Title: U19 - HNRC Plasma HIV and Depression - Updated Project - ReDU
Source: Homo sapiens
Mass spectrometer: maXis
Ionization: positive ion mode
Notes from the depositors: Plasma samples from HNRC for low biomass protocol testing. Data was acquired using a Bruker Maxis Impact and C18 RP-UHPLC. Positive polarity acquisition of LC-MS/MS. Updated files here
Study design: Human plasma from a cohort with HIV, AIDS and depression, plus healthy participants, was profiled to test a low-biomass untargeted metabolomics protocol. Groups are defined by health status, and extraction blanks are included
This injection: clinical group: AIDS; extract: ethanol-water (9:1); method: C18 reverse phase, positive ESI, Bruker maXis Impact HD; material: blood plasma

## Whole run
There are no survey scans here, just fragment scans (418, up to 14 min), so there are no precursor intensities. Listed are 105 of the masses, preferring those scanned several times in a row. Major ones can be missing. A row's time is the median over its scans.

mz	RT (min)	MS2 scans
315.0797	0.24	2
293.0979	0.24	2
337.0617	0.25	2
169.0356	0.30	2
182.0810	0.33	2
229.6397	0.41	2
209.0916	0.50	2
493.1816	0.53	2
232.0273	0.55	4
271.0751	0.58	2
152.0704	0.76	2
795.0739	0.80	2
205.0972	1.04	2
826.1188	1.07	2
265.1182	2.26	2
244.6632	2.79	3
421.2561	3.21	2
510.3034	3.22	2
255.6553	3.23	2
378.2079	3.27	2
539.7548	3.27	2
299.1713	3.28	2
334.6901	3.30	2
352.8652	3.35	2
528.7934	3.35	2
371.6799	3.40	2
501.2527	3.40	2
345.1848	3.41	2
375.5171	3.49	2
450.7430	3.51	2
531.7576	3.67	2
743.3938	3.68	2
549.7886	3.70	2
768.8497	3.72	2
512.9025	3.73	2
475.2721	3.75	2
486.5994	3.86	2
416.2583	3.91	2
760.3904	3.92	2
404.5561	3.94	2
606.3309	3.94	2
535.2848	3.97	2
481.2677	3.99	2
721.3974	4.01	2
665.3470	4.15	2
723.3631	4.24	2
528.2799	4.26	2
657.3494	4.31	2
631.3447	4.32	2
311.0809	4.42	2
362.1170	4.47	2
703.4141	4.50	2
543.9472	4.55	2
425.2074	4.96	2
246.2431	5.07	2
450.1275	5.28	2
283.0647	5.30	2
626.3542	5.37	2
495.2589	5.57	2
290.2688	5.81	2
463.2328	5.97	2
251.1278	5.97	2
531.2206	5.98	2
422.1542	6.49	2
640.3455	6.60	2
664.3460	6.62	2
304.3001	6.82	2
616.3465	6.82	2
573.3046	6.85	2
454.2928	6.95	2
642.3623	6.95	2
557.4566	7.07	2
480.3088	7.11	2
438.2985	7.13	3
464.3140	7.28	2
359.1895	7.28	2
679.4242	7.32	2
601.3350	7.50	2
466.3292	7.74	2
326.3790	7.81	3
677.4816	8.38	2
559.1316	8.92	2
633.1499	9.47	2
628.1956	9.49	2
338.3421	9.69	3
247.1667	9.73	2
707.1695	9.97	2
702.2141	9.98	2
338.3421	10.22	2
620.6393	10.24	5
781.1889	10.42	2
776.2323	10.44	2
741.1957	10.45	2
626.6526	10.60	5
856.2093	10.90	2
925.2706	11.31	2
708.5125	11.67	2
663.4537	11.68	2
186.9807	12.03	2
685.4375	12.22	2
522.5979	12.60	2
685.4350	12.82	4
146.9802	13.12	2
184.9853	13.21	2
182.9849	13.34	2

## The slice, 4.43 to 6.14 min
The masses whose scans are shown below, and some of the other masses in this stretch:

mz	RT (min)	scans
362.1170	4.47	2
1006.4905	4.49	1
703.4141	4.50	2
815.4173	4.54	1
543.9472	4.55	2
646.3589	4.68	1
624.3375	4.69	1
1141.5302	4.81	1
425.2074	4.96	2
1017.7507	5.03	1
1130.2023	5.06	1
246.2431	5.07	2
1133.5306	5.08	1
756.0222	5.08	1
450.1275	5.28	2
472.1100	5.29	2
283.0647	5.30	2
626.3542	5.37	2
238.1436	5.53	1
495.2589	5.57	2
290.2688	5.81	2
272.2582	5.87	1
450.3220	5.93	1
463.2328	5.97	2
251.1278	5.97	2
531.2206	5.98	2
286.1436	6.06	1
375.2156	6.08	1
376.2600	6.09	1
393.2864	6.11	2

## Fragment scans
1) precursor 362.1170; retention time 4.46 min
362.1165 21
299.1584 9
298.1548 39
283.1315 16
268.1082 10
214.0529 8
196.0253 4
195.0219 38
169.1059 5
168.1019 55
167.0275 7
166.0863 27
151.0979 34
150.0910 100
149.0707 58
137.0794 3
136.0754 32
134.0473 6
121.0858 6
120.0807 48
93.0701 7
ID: [M+H]+ of C17H19N3O4S. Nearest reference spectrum Omeprazole sulfone, COc1ccc2[nH]c(S(=O)(=O)Cc3ncc(C)c(OC)c3C)nc2c1; the fit is partial, so an isomer is as likely.
Peak assignments:
93.0701 = C7H9+
120.0807 = C8H10N+
136.0754 = C8H10NO+
149.0707 = C8H9N2O+
150.0910 = C9H12NO+
166.0863 = C9H12NO2+ (C8H8N2O2S lost)
168.1019 = C9H14NO2+ (C8H6N2O2S lost)
214.0529 = C9H12NO3S+ (C8H8N2O lost)
283.1315 = C16H17N3O2+•
298.1548 = C17H20N3O2+ (O2S lost)
362.1165 = precursor

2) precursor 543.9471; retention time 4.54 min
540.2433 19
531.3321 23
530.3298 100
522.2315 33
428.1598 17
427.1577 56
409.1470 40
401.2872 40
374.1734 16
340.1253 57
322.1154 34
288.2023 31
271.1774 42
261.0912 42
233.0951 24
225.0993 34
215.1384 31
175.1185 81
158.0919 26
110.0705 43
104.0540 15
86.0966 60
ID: Low-mass fragments fit 158.0919 C6H12N3O2+, 110.0705 C5H8N3+, 86.0966 C5H12N+. Often a marker: 110.0705 (histidine immonium), 86.0966 (leucine or isoleucine immonium); isomers are possible.

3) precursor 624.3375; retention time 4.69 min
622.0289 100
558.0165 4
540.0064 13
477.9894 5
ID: Ion formula probably C32H50NO11+. The call may need more than this one scan. Some main peaks are unassigned, so the spectrum may be mixed.

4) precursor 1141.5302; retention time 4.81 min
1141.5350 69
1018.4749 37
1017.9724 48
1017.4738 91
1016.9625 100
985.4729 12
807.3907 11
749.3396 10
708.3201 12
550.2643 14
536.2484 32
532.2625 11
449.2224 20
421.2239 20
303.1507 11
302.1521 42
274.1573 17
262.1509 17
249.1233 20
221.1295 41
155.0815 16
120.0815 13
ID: Low-mass fragments fit 155.0815 C7H11N2O2+.

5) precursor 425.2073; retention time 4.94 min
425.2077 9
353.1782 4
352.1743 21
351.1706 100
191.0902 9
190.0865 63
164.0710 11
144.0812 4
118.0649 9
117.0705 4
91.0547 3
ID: Putatively benazepril (C24H28N2O5, [M+H]+): N1(CC(=O)O)C(=O)C(NC(CCc2ccccc2)C(=O)OCC)CCc2ccccc21. Belongs to Organic acids and derivatives > Carboxylic acids and derivatives.
Peak assignments:
91.0547 = C7H7+ benzyl/tropylium
117.0705 = C9H9+
118.0649 = C8H8N+
144.0812 = C10H10N+
164.0710 = C9H10NO2+
190.0865 = C11H12NO2+
351.1706 = C21H23N2O3+ (*C(CCc1ccccc1)NC1CCc2ccccc2N(CC(=O)O)C1=O)
425.2077 = precursor

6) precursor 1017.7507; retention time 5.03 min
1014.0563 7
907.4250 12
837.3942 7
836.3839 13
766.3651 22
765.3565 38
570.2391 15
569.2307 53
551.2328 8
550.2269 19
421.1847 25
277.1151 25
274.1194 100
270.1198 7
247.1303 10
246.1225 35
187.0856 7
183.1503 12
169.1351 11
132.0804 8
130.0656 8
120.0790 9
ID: Low-mass fragments fit 132.0804 C9H10N+, 130.0656 C9H8N+.

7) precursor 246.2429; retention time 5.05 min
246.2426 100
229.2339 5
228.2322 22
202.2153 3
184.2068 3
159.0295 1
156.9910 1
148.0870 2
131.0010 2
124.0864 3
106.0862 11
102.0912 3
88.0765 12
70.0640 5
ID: The ion is C14H32NO2+. A better scan would help confirm this.
Peak assignments:
184.2068 = C12H26N+ (C2H6O2 lost)
228.2322 = C14H30NO+ (H2O lost)
246.2426 = precursor

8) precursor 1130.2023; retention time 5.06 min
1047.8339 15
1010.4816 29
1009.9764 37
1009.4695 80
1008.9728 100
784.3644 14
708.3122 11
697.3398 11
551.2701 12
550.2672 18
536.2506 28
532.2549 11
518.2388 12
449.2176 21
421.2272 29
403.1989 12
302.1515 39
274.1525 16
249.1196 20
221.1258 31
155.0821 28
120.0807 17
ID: Low-mass fragments fit 120.0807 C8H10N+. Often a marker: 120.0807 (phenylalanine immonium); isomers are possible.

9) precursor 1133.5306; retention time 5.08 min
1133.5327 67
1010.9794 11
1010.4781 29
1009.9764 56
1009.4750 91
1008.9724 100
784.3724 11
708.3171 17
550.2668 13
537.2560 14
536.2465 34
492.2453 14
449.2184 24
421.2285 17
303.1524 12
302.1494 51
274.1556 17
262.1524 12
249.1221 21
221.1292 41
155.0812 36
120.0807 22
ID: Low-mass fragments fit 155.0812 C7H11N2O2+, 120.0807 C8H10N+. Often a marker: 120.0807 (phenylalanine immonium); isomers are possible.

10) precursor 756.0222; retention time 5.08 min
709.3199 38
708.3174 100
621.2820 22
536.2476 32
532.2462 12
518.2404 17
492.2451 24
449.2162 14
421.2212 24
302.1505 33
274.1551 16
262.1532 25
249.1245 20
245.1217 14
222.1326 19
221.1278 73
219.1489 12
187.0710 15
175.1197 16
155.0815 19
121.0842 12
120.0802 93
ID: Low-mass fragments fit 155.0815 C7H11N2O2+, 120.0802 C8H10N+. Often a marker: 120.0802 (phenylalanine immonium); isomers are possible.

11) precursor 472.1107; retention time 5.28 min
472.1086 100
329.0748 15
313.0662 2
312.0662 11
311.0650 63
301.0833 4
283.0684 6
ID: [M+Na]+ of C21H18F3N3O5, probably Bictegravir, O=C(NCc1c(F)cc(F)cc1F)c1cn2c(c(O)c1=O)C(=O)N1C3CCC(C3)OC1C2.
Chance of each structure for C21H18F3N3O5 [M+Na]+:
Bictegravir, O=C(NCc1c(F)cc(F)cc1F)c1cn2c(c(O)c1=O)C(=O)N1C3CCC(C3)OC1C2, p=71%
CC1C=CC(O)C2CN1C(=O)c1c(O)c(=O)c(C(=O)NCc3c(F)cc(F)cc3F)cn12, p=7%
O=C(NCc1c(F)cc(F)cc1F)c1cn2c(c(O)c1=O)C(=O)N1CCC3CC3OC1C2, p=4%
something else, p=18%

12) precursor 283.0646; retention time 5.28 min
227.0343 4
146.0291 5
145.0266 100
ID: Formula candidates: C14H11N4OS+, score 0.43.

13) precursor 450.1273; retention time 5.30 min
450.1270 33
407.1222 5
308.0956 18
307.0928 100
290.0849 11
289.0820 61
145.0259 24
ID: Elutes with scan 11, and together they fit one molecule, C21H18F3N3O5, as [M+Na]+ there and [M+H]+ here. So this ion is probably C21H19F3N3O5+.
Peak assignments:
407.1222 = C20H18F3N2O4+ (HNCO lost)
450.1270 = precursor

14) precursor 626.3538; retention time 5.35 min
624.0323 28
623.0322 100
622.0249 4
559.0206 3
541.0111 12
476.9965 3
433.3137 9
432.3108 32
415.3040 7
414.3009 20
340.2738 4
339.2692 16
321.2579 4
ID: Ion C32H52NO11+, likely [M+H]+ of C32H51NO11; structure open. Some main peaks are unassigned, so the spectrum may be mixed.

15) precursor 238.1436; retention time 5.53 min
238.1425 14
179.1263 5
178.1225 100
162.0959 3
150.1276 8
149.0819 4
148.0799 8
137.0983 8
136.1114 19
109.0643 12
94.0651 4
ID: Ion C13H20NO3+, likely [M+H]+ of C13H19NO3; structure open.
Peak assignments:
109.0643 = C7H9O+ (C6H11NO2 lost)
136.1114 = C9H14N+ (C4H6O3 lost)
150.1276 = C10H16N+ (C3H4O3 lost)
178.1225 = C11H16NO+ (C2H4O2 lost)
238.1425 = precursor

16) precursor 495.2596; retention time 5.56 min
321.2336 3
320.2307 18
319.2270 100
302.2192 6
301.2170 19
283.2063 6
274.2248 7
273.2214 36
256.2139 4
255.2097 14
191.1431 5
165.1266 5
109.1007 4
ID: Ion formula probably C26H39O9+.
Peak assignments:
165.1266 = C11H17O+
191.1431 = C13H19O+
255.2097 = C19H27+
273.2214 = C19H29O+
283.2063 = C20H27O+
301.2170 = C20H29O2+ (C6H10O7 lost)
319.2270 = C20H31O3+ (C6H8O6 lost)
Chance of each structure for C26H38O9 [M+H]+:
CC12CCC3C(CCC4C(C)(C(=O)OC5OC(C(=O)O)C(O)C(O)C5O)CCCC34C)(CC1=O)C2 (in silico), p=11%
something else, p=89%

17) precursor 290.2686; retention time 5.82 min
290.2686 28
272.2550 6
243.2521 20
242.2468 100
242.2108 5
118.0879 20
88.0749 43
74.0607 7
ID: Ion C16H36NO3+, likely [M+H]+ of C16H35NO3; structure open. Likely class: Organonitrogen compounds.
Peak assignments:
74.0607 = C3H8NO+
88.0749 = C4H10NO+
242.2108 = C14H28NO2+
242.2468 = C15H32NO+ (CH4O2 lost)
290.2686 = precursor
Chance of each structure for C16H35NO3 [M+H]+:
N,N-bis(2-hydroxyethyl)dodecan-1-amine oxide, CCCCCCCCCCCC[N+]([O-])(CCO)CCO, p=46%
something else, p=54%

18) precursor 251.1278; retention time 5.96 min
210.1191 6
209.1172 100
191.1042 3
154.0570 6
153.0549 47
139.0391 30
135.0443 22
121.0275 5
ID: Ion C14H19O4+, likely [M+H]+ of C14H18O4; structure open.
Peak assignments:
121.0275 = C7H5O2+ (C7H14O2 lost)
135.0443 = C8H7O2+ (C6H12O2 lost)
139.0391 = C7H7O3+ (C7H12O lost)
153.0549 = C8H9O3+ (C6H10O lost)
209.1172 = C12H17O3+ (C2H2O lost)

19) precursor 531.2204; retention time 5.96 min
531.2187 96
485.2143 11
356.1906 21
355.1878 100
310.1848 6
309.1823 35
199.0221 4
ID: Ion C26H36NaO10+, likely [M+Na]+ of C26H36O10; structure open.
Peak assignments:
309.1823 = C19H26NaO2+
355.1878 = C20H28NaO4+ (C6H8O6 lost)
485.2143 = C25H34NaO8+ (CH2O2 lost)
531.2187 = precursor

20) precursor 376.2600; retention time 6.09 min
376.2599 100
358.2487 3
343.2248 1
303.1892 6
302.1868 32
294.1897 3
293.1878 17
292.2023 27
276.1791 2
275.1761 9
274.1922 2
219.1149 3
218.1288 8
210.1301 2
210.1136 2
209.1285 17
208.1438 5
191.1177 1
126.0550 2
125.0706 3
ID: [M+H]+ of C21H33N3O3, probably CC(C)(C)C(=O)Nc1cc(NC(=O)C(C)(C)C)cc(NC(=O)C(C)(C)C)c1.
Peak assignments:
125.0706 = C6H9N2O+
126.0550 = C6H8NO2+
191.1177 = C11H15N2O+ (C10H19NO2 lost)
208.1438 = C11H18N3O+ (C10H16O2 lost)
209.1285 = C11H17N2O2+ (C10H17NO lost)
218.1288 = C12H16N3O+ (C9H18O2 lost)
274.1922 = C16H24N3O+ (C5H10O2 lost)
275.1761 = C16H23N2O2+ (*c1cc(NC(=O)C(C)(C)C)cc(NC(=O)C(C)(C)C)c1)
292.2023 = C16H26N3O2+ (*Nc1cc(NC(=O)C(C)(C)C)cc(NC(=O)C(C)(C)C)c1)
293.1878 = C19H23N3+•
302.1868 = C17H24N3O2+ (C4H10O lost)
358.2487 = C21H32N3O2+ (H2O lost)
376.2599 = precursor
Chance of each structure for C21H33N3O3 [M+H]+:
CC(C)(C)C(=O)Nc1cc(NC(=O)C(C)(C)C)cc(NC(=O)C(C)(C)C)c1, p=71%
something else, p=29%

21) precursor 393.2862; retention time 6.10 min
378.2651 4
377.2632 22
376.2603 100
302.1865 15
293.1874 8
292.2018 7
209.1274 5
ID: Elutes with scan 20, and together they fit one molecule, C21H33N3O3, as [M+H]+ there and [M+NH4]+ here. [M+NH4]+ of C21H33N3O3; best candidate, uncertain: CC(C)(C)C(=O)Nc1cc(NC(=O)C(C)(C)C)cc(NC(=O)C(C)(C)C)c1. Likely class: Benzene and substituted derivatives.
Peak assignments:
209.1274 = C11H17N2O2+ (C10H20N2O lost)
292.2018 = C16H26N3O2+ (C5H11NO lost)
302.1865 = C19H26O3+•
376.2603 = C21H34N3O3+ (NH3 lost)
Chance of each structure for C21H33N3O3 [M+NH4]+:
CC(C)(C)C(=O)Nc1cc(NC(=O)C(C)(C)C)cc(NC(=O)C(C)(C)C)c1, p=67%
N-[3,5-bis(2-methylbutanoylamino)phenyl]-2-methylbutanamide, CCC(C)C(=O)Nc1cc(NC(=O)C(C)CC)cc(NC(=O)C(C)CC)c1, p=5%
something else, p=28%

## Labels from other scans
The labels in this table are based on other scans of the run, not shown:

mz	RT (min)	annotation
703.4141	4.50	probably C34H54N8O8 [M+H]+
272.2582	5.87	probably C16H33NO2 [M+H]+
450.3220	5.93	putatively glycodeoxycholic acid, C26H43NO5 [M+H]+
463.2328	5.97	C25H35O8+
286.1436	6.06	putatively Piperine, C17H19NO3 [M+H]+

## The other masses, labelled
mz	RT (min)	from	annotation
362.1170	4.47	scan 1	tentatively Omeprazole sulfone or an isomer, C17H19N3O4S [M+H]+
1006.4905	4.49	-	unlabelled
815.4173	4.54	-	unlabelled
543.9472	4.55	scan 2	unlabelled
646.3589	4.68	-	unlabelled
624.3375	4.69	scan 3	tentatively C32H50NO11+ (the spectrum may be mixed)
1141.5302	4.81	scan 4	unlabelled
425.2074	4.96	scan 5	putatively benazepril, C24H28N2O5 [M+H]+
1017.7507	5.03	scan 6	unlabelled
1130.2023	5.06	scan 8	unlabelled
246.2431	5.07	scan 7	probably C14H32NO2+
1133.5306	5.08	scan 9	unlabelled
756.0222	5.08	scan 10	unlabelled
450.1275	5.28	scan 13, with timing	probably [M+H]+ of the molecule that gives 472.1100 (likely Bictegravir)
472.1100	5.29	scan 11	likely Bictegravir, C21H18F3N3O5 [M+Na]+
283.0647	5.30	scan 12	unlabelled
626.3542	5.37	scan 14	probably C32H51NO11 [M+H]+ (the spectrum may be mixed)
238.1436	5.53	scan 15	probably C13H19NO3 [M+H]+
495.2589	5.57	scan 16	tentatively C26H39O9+
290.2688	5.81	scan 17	probably C16H35NO3 [M+H]+
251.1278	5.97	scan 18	probably C14H18O4 [M+H]+
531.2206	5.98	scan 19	probably C26H36O10 [M+Na]+
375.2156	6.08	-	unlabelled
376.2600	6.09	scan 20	likely CC(C)(C)C(=O)Nc1cc(NC(=O)C(C)(C)C)cc(NC(=O)C(C)(C)C)c1, C21H33N3O3 [M+H]+, usually a lab contaminant
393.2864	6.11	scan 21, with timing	probably [M+NH4]+ of the molecule that gives 376.2600 (C21H33N3O3), usually a lab contaminant

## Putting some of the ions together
- At 5.29 min, 2 masses probably come from one molecule, likely Bictegravir (C21H18F3N3O5): 472.1100 [M+Na]+ and 450.1275 [M+H]+.
- At 6.09 min, 2 masses probably come from one molecule, likely CC(C)(C)C(=O)Nc1cc(NC(=O)C(C)(C)C)cc(NC(=O)C(C)(C)C)c1 (C21H33N3O3), usually a lab contaminant: 376.2600 [M+H]+ and 393.2864 [M+NH4]+.